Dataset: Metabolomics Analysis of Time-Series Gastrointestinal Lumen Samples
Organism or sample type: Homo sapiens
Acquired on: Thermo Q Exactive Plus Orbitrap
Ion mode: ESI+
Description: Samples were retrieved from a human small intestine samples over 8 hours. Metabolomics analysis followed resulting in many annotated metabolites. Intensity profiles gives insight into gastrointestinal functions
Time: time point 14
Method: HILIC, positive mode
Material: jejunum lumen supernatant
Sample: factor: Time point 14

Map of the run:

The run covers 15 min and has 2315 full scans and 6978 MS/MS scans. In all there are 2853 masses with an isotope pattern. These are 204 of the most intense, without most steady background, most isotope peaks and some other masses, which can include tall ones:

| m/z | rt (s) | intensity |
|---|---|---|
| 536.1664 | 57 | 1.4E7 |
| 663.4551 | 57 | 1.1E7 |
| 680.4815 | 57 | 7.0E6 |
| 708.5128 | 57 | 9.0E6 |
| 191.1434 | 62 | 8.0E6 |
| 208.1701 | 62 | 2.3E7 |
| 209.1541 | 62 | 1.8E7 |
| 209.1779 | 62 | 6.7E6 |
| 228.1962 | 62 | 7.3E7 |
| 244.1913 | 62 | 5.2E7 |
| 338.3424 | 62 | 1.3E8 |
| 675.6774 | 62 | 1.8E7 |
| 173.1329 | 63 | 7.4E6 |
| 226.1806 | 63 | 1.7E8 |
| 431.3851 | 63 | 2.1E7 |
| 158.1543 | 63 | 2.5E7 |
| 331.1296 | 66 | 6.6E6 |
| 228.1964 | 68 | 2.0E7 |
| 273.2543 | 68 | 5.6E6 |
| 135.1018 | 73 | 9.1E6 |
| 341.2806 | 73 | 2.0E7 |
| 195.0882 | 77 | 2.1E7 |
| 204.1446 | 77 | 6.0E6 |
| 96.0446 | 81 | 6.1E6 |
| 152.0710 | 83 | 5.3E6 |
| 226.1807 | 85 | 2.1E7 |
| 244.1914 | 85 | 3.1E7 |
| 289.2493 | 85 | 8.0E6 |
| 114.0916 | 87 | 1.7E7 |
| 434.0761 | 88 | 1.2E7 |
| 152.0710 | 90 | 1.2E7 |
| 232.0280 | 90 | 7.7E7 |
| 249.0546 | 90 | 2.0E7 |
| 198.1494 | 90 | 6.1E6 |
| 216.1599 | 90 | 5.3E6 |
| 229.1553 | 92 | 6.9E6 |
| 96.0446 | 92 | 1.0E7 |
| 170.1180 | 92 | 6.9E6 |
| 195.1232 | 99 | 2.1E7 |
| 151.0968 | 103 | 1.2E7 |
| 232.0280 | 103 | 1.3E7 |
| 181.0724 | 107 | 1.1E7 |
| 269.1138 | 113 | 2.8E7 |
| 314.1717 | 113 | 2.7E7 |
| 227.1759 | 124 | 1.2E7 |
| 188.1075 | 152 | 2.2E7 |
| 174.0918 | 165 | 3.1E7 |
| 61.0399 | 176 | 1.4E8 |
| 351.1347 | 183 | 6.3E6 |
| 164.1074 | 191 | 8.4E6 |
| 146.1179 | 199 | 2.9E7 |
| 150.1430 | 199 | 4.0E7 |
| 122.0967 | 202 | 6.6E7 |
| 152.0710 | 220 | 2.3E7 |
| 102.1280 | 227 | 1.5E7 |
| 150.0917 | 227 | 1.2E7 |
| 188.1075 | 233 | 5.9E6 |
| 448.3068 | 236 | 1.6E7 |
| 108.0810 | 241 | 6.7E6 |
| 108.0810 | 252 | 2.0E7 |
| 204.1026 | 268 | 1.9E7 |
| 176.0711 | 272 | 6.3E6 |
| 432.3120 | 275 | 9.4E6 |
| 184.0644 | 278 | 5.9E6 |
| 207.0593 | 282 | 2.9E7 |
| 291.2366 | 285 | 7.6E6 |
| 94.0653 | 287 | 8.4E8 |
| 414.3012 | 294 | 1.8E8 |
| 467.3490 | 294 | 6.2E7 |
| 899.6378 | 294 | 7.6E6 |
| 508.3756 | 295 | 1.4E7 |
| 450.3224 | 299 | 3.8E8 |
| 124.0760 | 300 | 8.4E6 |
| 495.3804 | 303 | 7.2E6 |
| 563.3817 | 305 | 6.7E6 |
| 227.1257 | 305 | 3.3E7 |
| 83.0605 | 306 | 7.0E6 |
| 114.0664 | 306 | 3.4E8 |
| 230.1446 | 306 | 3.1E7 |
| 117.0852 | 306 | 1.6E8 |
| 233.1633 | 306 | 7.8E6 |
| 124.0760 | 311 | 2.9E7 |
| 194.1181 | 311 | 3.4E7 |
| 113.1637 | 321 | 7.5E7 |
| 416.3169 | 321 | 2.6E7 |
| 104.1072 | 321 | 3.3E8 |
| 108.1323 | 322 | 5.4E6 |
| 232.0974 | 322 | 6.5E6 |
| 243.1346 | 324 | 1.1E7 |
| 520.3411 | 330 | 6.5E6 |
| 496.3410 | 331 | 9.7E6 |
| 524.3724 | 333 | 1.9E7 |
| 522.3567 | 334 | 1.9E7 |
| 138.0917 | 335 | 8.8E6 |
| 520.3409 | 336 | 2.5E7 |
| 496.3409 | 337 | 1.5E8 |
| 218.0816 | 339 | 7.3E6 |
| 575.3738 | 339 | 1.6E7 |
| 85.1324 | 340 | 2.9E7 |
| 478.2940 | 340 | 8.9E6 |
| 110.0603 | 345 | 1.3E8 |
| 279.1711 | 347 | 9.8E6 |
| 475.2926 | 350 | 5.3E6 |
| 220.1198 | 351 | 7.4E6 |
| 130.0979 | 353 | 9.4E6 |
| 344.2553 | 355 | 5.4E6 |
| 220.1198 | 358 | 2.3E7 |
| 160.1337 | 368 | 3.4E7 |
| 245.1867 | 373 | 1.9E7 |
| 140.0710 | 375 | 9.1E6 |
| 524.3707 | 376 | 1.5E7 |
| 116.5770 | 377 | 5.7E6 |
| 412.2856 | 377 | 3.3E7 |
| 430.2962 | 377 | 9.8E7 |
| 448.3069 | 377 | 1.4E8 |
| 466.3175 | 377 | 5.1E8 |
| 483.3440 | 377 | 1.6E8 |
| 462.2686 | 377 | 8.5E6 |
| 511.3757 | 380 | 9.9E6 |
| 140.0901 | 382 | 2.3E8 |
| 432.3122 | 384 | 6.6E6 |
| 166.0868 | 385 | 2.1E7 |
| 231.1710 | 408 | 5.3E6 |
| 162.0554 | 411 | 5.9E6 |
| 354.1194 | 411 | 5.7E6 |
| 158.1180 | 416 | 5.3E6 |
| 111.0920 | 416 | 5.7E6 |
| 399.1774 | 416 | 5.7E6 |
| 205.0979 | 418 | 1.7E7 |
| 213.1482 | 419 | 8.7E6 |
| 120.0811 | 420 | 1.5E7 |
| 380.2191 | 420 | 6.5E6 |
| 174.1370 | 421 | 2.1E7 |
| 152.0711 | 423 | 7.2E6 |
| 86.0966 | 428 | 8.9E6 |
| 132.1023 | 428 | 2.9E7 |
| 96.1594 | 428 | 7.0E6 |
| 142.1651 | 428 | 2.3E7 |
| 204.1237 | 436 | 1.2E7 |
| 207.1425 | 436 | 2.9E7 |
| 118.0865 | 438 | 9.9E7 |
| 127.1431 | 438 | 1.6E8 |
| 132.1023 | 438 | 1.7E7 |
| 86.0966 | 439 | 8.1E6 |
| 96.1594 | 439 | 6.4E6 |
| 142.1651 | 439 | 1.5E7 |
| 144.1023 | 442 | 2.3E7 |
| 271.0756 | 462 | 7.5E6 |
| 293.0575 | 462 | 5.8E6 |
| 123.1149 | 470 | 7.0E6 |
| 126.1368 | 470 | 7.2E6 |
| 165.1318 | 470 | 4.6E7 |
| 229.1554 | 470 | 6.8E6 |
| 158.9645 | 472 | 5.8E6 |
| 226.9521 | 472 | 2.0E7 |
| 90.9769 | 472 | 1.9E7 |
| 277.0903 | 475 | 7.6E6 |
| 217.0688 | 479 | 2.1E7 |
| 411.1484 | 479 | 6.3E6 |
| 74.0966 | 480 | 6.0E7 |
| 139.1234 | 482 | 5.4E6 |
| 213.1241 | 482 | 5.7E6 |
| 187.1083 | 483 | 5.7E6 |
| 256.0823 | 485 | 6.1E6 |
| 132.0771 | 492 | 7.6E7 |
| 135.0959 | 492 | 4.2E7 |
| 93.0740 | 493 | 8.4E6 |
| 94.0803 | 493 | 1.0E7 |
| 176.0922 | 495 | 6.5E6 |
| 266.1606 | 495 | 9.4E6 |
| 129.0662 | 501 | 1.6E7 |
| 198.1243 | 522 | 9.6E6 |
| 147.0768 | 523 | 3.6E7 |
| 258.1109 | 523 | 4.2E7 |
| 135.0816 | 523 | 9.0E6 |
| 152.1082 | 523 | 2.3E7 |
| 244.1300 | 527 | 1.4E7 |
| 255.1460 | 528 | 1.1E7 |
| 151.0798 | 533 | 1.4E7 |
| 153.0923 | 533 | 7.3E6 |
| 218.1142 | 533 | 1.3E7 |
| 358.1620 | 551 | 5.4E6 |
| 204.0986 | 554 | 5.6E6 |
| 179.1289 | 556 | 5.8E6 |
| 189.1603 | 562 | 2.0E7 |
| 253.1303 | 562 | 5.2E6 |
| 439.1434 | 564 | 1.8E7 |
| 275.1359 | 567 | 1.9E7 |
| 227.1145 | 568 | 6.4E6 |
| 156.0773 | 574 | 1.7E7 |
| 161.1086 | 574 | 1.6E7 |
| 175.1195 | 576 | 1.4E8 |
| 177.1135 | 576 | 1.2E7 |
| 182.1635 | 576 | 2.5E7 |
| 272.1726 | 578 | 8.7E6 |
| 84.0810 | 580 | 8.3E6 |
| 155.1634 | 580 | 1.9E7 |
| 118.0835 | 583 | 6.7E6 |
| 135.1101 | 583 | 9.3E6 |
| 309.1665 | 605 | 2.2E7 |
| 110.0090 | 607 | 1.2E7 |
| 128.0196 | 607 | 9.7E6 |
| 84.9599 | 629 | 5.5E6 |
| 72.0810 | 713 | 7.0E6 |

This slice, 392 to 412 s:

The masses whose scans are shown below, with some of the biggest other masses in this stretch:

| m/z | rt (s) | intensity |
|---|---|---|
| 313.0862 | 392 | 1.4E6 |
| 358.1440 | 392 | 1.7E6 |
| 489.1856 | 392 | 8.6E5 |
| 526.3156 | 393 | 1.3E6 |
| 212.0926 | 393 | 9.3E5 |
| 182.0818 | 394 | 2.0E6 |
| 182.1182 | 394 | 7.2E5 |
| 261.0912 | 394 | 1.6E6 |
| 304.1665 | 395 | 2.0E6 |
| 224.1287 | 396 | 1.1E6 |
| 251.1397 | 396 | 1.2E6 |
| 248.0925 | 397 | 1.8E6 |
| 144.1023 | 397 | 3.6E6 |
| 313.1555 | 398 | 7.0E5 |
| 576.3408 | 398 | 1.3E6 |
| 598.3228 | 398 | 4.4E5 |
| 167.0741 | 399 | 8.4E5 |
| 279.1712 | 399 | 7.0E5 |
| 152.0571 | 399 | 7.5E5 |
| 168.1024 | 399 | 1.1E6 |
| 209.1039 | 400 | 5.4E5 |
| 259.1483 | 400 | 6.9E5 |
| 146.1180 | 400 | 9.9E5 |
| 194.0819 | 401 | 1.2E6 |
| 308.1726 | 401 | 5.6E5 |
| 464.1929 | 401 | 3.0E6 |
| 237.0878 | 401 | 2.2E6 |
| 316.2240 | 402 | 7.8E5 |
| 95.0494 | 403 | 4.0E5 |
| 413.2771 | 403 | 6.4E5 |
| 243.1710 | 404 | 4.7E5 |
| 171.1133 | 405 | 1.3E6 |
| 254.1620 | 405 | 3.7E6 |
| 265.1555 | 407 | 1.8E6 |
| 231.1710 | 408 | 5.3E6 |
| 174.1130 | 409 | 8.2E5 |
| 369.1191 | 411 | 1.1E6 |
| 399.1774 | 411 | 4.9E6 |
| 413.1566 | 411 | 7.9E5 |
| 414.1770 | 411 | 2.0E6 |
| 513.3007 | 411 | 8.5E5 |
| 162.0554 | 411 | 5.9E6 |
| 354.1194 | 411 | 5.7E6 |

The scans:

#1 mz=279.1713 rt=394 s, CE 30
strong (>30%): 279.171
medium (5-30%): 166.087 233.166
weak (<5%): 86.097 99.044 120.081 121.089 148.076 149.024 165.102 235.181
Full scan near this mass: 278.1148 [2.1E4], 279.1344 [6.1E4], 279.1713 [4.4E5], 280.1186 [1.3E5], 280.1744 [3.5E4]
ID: Ion C15H23N2O3+, likely [M+H]+ of C15H22N2O3; structure open.
Peak formulas, by exact mass: 86.097 = C5H12N+ (loss of C10H11NO3); 99.044 = C5H7O2+ (loss of C10H16N2O); 120.081 = C8H10N+ (loss of C7H13NO3); 121.089 = C8H11N+•; 148.076 = C9H10NO+ (loss of C6H13NO2); 149.024 = C8H5O3+ (loss of C7H18N2); 165.102 = C9H13N2O+ (loss of C6H10O2); 166.087 = C9H12NO2+ (loss of C6H11NO); 233.166 = C14H21N2O+ (loss of CH2O2); 235.181 = C14H23N2O+ (loss of CO2); 279.171 = C15H23N2O3+ (precursor)

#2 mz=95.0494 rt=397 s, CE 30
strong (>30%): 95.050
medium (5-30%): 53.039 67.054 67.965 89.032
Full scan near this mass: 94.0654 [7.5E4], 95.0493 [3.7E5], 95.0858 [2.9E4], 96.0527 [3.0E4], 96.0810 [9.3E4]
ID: The ion is C6H7O+.
Chance of each structure: 0.12 3-methylpenta-1,2,4-trien-1-one, C=CC(C)=C=C=O as [M+H]+; 0.07 2-ethynylbut-3-enal, C#CC(C=C)C=O as [M+H]+; 0.06 5-Methylfurfuryl alcohol, Cc1ccc(CO)o1 as [M+H-H2O]+; 0.05 2-propa-1,2-dienylcyclopropan-1-one, C=C=CC1CC1=O as [M+H]+; 0.70 something else
Peak formulas, by exact mass: 53.039 = C4H5+ (loss of C2H2O); 67.054 = C5H7+ (loss of CO); 95.050 = C6H7O+ (precursor)

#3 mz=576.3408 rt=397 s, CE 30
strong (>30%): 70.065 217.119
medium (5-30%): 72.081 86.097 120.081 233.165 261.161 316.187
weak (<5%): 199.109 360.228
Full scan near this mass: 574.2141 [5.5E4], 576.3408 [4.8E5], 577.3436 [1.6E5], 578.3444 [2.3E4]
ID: Ion C29H46N5O7+, likely [M+H]+ of C29H45N5O7; structure open. Class: Polypeptides.
Peak formulas, by exact mass: 70.065 = C4H8N+; 72.081 = C4H10N+; 86.097 = C5H12N+; 120.081 = C8H10N+; 217.119 = C9H17N2O4+; 233.165 = C14H21N2O+; 261.161 = C15H21N2O2+; 316.187 = C14H26N3O5+; 360.228 = C20H30N3O3+

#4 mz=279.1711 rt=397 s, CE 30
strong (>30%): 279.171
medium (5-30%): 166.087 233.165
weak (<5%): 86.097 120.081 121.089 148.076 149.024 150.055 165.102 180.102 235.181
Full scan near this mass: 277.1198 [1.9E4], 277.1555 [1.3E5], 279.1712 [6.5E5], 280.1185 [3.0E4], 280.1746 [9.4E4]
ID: Ion C15H23N2O3+, likely [M+H]+ of C15H22N2O3; structure open. Class: Carboxylic acids and derivatives.
Peak formulas, by exact mass: 86.097 = C5H12N+ (loss of C10H11NO3); 120.081 = C8H10N+ (loss of C7H13NO3); 121.089 = C8H11N+•; 148.076 = C9H10NO+ (loss of C6H13NO2); 149.024 = C8H5O3+ (loss of C7H18N2); 150.055 = C8H8NO2+ (loss of C7H15NO); 165.102 = C9H13N2O+ (loss of C6H10O2); 166.087 = C9H12NO2+ (loss of C6H11NO); 180.102 = C10H14NO2+ (loss of C5H9NO); 233.165 = C14H21N2O+ (loss of CH2O2); 235.181 = C14H23N2O+ (loss of CO2); 279.171 = C15H23N2O3+ (precursor)

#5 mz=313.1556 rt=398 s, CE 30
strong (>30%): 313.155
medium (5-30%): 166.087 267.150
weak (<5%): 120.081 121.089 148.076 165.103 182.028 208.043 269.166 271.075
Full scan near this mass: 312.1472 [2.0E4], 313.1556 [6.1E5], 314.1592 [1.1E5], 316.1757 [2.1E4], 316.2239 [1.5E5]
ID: Ion C18H21N2O3+, likely [M+H]+ of C18H20N2O3; structure open. Class: Carboxylic acids and derivatives.
Peak formulas, by exact mass: 120.081 = C8H10N+ (loss of C10H11NO3); 121.089 = C8H11N+•; 148.076 = C9H10NO+ (loss of C9H11NO2); 165.103 = C9H13N2O+ (loss of C9H8O2); 166.087 = C9H12NO2+ (loss of C9H9NO); 267.150 = C17H19N2O+ (loss of CH2O2); 269.166 = C17H21N2O+ (loss of CO2); 313.155 = C18H21N2O3+ (precursor)

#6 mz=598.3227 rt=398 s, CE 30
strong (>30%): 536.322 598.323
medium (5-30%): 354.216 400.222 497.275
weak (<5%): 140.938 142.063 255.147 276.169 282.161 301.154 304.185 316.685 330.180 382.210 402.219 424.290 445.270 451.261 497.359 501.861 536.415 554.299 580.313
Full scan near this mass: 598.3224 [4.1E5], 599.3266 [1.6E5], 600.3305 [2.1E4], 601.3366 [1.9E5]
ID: Appears at about the same time as scan 3, and together they fit one molecule, C29H45N5O7, as [M+H]+ there and [M+Na]+ here. So this ion is probably C29H45N5NaO7+.
Peak formulas, by exact mass: 142.063 = C8H9NNa+; 400.222 = C20H31N3NaO4+ (loss of C9H14N2O3); 497.275 = C25H38N4NaO5+ (loss of C4H7NO2); 536.322 = C28H43N5NaO4+ (loss of CH2O3); 580.313 = C29H43N5NaO6+ (loss of H2O); 598.323 = C29H45N5NaO7+ (precursor)

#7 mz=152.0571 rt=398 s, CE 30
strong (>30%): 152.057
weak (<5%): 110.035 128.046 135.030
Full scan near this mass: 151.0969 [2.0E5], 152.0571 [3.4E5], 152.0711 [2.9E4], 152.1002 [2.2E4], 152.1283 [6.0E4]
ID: The ion is C5H6N5O+. Class: Imidazopyrimidines.
Peak formulas, by exact mass: 110.035 = C4H4N3O+ (loss of CH2N2); 135.030 = C5H3N4O+ (loss of NH3); 152.057 = C5H6N5O+ (precursor)

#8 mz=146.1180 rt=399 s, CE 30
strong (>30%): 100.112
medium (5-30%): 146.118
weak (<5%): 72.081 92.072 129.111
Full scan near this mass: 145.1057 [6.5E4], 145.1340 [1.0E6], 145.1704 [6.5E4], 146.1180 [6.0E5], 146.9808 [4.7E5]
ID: The ion is C7H16NO2+.
Peak formulas, by exact mass: 100.112 = C6H14N+ (loss of CH2O2); 146.118 = C7H16NO2+ (precursor)

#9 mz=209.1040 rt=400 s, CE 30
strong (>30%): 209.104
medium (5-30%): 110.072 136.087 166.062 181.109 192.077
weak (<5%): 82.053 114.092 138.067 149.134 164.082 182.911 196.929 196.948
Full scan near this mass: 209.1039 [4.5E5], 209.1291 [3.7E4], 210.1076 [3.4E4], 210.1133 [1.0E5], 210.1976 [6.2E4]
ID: The ion is C9H13N4O2+. Class: Carboxylic acids and derivatives.
Peak formulas, by exact mass: 110.072 = C5H8N3+ (loss of C4H5NO2); 136.087 = C7H10N3+ (loss of C2H3NO2); 138.067 = C6H8N3O+ (loss of C3H5NO); 164.082 = C8H10N3O+ (loss of CH3NO); 166.062 = C7H8N3O2+ (loss of C2H5N); 181.109 = C8H13N4O+ (loss of CO); 192.077 = C9H10N3O2+ (loss of NH3); 209.104 = C9H13N4O2+ (precursor)

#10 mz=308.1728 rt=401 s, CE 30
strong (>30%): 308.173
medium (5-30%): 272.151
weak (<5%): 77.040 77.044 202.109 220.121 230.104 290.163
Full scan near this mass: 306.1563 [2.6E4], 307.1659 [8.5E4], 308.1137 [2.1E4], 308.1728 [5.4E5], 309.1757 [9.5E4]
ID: Ion C14H22N5O3+; neutral C14H21N5O3, RDBE 7; structure open.
Peak formulas, by exact mass: 77.040 = C6H5+; 202.109 = C10H12N5+ (loss of C4H10O3); 230.104 = C11H12N5O+; 272.151 = C14H18N5O+ (loss of 2 H2O); 290.163 = C14H20N5O2+ (loss of H2O); 308.173 = C14H22N5O3+ (precursor)

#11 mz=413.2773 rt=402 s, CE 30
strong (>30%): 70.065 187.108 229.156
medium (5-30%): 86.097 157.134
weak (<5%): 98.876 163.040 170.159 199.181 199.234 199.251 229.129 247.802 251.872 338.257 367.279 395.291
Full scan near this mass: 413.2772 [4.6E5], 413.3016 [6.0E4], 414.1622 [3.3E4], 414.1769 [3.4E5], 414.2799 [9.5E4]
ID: Ion C20H37N4O5+, likely [M+H]+ of C20H36N4O5; structure open. Class: Polypeptides.
Peak formulas, by exact mass: 70.065 = C4H8N+; 86.097 = C5H12N+; 157.134 = C8H17N2O+; 187.108 = C8H15N2O3+; 229.156 = C11H21N2O3+ (loss of C9H16N2O2)

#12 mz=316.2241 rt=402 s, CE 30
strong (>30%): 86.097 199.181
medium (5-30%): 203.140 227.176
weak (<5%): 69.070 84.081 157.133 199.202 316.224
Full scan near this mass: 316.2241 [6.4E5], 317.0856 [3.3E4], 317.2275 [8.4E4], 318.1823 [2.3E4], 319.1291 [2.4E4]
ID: Ion C15H30N3O4+, likely [M+H]+ of C15H29N3O4; structure open. Class: Polypeptides.
Chance of each structure for C15H29N3O4 [M+H]+: 0.09 Ile-Ile-Ala, CCC(C)C(N)C(=O)NC(C(=O)NC(C)C(=O)O)C(C)CC; 0.06 Leu-Leu-Ala, CC(C)CC(N)C(=O)NC(CC(C)C)C(=O)NC(C)C(=O)O; 0.06 Ile-Leu-Ala, CCC(C)C(N)C(=O)NC(CC(C)C)C(=O)NC(C)C(=O)O; 0.05 Leu-Ile-Ala, CCC(C)C(NC(=O)C(N)CC(C)C)C(=O)NC(C)C(=O)O; 0.74 something else
Peak formulas, by exact mass: 86.097 = C5H12N+; 199.181 = C11H23N2O+ (loss of C4H7NO3); 203.140 = C9H19N2O3+ (loss of C6H11NO); 227.176 = C12H23N2O2+ (loss of C3H7NO2); 316.224 = C15H30N3O4+ (precursor)

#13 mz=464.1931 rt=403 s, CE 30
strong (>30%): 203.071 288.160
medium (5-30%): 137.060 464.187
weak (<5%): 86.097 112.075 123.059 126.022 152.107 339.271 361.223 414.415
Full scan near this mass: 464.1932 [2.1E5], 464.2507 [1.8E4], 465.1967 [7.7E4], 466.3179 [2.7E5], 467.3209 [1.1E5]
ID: Ion C23H30NO9+, likely [M+H]+ of C23H29NO9; structure open. Class: Organooxygen compounds.
Chance of each structure for C23H29NO9 [M+H]+: 0.21 COc1cc(C=CC=CC(=O)N2CCCCC2)ccc1OC1OC(C(=O)O)C(O)C(O)C1O (in silico); 0.03 COc1ccc(C=CC=CC(=O)N2CCCCC2)cc1OC1OC(C(=O)O)C(O)C(O)C1O (in silico); 0.76 something else
Peak formulas, by exact mass: 137.060 = C8H9O2+; 203.071 = C12H11O3+; 288.160 = C17H22NO3+ (loss of C6H8O6)

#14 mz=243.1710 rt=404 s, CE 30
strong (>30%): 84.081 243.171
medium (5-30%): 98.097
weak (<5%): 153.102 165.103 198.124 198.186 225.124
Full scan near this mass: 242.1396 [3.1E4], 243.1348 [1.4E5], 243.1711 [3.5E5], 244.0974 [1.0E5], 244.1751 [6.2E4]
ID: Ion C12H23N2O3+, likely [M+H]+ of C12H22N2O3; structure open. Class: Carboxylic acids and derivatives.
Peak formulas, by exact mass: 84.081 = C5H10N+ (loss of C7H13NO3); 98.097 = C6H12N+ (loss of C6H11NO3); 243.171 = C12H23N2O3+ (precursor)

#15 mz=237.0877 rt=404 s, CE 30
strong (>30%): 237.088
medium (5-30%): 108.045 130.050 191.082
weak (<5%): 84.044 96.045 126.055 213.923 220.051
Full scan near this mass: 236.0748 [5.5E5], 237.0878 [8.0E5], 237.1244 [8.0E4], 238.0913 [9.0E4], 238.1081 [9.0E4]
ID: Ion C11H13N2O4+, likely [M+H]+ of C11H12N2O4; structure open.
Peak formulas, by exact mass: 84.044 = C4H6NO+ (loss of C7H7NO3); 96.045 = C5H6NO+ (loss of C6H7NO3); 108.045 = C6H6NO+ (loss of C5H7NO3); 126.055 = C6H8NO2+ (loss of C5H5NO2); 130.050 = C5H8NO3+ (loss of C6H5NO); 191.082 = C10H11N2O2+ (loss of CH2O2); 237.088 = C11H13N2O4+ (precursor)

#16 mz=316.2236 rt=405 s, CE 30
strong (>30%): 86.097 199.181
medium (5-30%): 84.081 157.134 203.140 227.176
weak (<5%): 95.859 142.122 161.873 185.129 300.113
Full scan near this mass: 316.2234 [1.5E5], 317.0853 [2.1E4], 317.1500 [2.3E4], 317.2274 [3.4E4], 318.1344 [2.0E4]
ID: Ion C15H30N3O4+, likely [M+H]+ of C15H29N3O4; structure open. Class: Polypeptides.
Chance of each structure for C15H29N3O4 [M+H]+: 0.09 Ile-Ile-Ala, CCC(C)C(N)C(=O)NC(C(=O)NC(C)C(=O)O)C(C)CC; 0.06 Leu-Leu-Ala, CC(C)CC(N)C(=O)NC(CC(C)C)C(=O)NC(C)C(=O)O; 0.06 Ile-Leu-Ala, CCC(C)C(N)C(=O)NC(CC(C)C)C(=O)NC(C)C(=O)O; 0.05 Leu-Ile-Ala, CCC(C)C(NC(=O)C(N)CC(C)C)C(=O)NC(C)C(=O)O; 0.74 something else
Peak formulas, by exact mass: 84.081 = C5H10N+; 86.097 = C5H12N+; 157.134 = C8H17N2O+ (loss of C7H13NO3); 185.129 = C9H17N2O2+ (loss of C6H13NO2); 199.181 = C11H23N2O+ (loss of C4H7NO3); 203.140 = C9H19N2O3+ (loss of C6H11NO); 227.176 = C12H23N2O2+ (loss of C3H7NO2)

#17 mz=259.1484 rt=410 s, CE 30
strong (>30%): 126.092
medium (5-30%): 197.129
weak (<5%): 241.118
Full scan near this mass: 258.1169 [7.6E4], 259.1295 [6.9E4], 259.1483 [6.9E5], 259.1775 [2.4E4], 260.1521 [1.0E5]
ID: The ion is C12H23N2O2S+.
Peak formulas, by exact mass: 126.092 = C7H12NO+ (loss of C5H11NOS); 197.129 = C10H17N2O2+ (loss of C2H6S)

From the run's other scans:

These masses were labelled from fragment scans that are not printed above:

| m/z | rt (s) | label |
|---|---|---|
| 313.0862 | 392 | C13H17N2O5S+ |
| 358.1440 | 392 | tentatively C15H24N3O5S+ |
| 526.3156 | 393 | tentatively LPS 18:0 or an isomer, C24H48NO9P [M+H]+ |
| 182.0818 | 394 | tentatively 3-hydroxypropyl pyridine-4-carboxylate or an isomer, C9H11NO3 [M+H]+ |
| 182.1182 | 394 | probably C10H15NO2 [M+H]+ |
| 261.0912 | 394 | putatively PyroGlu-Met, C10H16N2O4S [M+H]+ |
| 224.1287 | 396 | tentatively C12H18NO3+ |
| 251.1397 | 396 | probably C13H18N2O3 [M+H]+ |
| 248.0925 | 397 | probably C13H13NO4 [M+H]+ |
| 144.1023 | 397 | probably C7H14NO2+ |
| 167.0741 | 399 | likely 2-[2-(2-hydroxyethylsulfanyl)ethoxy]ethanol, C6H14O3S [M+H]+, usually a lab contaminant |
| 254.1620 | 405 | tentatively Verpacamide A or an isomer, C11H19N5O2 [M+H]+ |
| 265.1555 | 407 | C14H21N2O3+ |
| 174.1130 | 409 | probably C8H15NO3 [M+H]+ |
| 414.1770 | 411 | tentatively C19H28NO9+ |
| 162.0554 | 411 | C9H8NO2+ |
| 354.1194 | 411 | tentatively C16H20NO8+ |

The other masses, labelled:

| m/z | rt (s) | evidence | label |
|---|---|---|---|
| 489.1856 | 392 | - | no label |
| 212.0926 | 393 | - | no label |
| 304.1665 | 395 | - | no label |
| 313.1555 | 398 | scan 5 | probably C18H20N2O3 [M+H]+ |
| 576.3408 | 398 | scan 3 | probably C29H45N5O7 [M+H]+ |
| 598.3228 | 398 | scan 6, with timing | probably [M+Na]+ of the molecule that gives 576.3408 (C29H45N5O7) |
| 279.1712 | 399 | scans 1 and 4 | probably C15H22N2O3 [M+H]+ |
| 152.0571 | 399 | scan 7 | C5H6N5O+ |
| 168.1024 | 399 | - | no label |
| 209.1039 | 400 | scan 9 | C9H13N4O2+ |
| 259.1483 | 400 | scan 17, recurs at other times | C12H23N2O2S+ (perhaps background, or a peak's tail) |
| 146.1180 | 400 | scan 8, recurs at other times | C7H16NO2+ (perhaps background, or a peak's tail) |
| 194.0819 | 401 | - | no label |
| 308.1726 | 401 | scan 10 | C14H22N5O3+ |
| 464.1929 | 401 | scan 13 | probably C23H29NO9 [M+H]+ |
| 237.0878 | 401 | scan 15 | probably C11H12N2O4 [M+H]+ |
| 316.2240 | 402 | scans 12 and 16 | probably C15H29N3O4 [M+H]+ |
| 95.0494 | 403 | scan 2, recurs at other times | C6H7O+ (perhaps background, or a peak's tail) |
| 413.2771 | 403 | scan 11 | probably C20H36N4O5 [M+H]+ |
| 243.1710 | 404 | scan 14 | probably C12H22N2O3 [M+H]+ |
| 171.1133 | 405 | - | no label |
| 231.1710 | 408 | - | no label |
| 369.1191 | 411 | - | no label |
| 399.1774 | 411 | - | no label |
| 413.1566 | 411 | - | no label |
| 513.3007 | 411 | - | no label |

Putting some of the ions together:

- At 398 s, 2 masses probably come from one molecule, C29H45N5O7: 576.3408 [M+H]+ and 598.3228 [M+Na]+.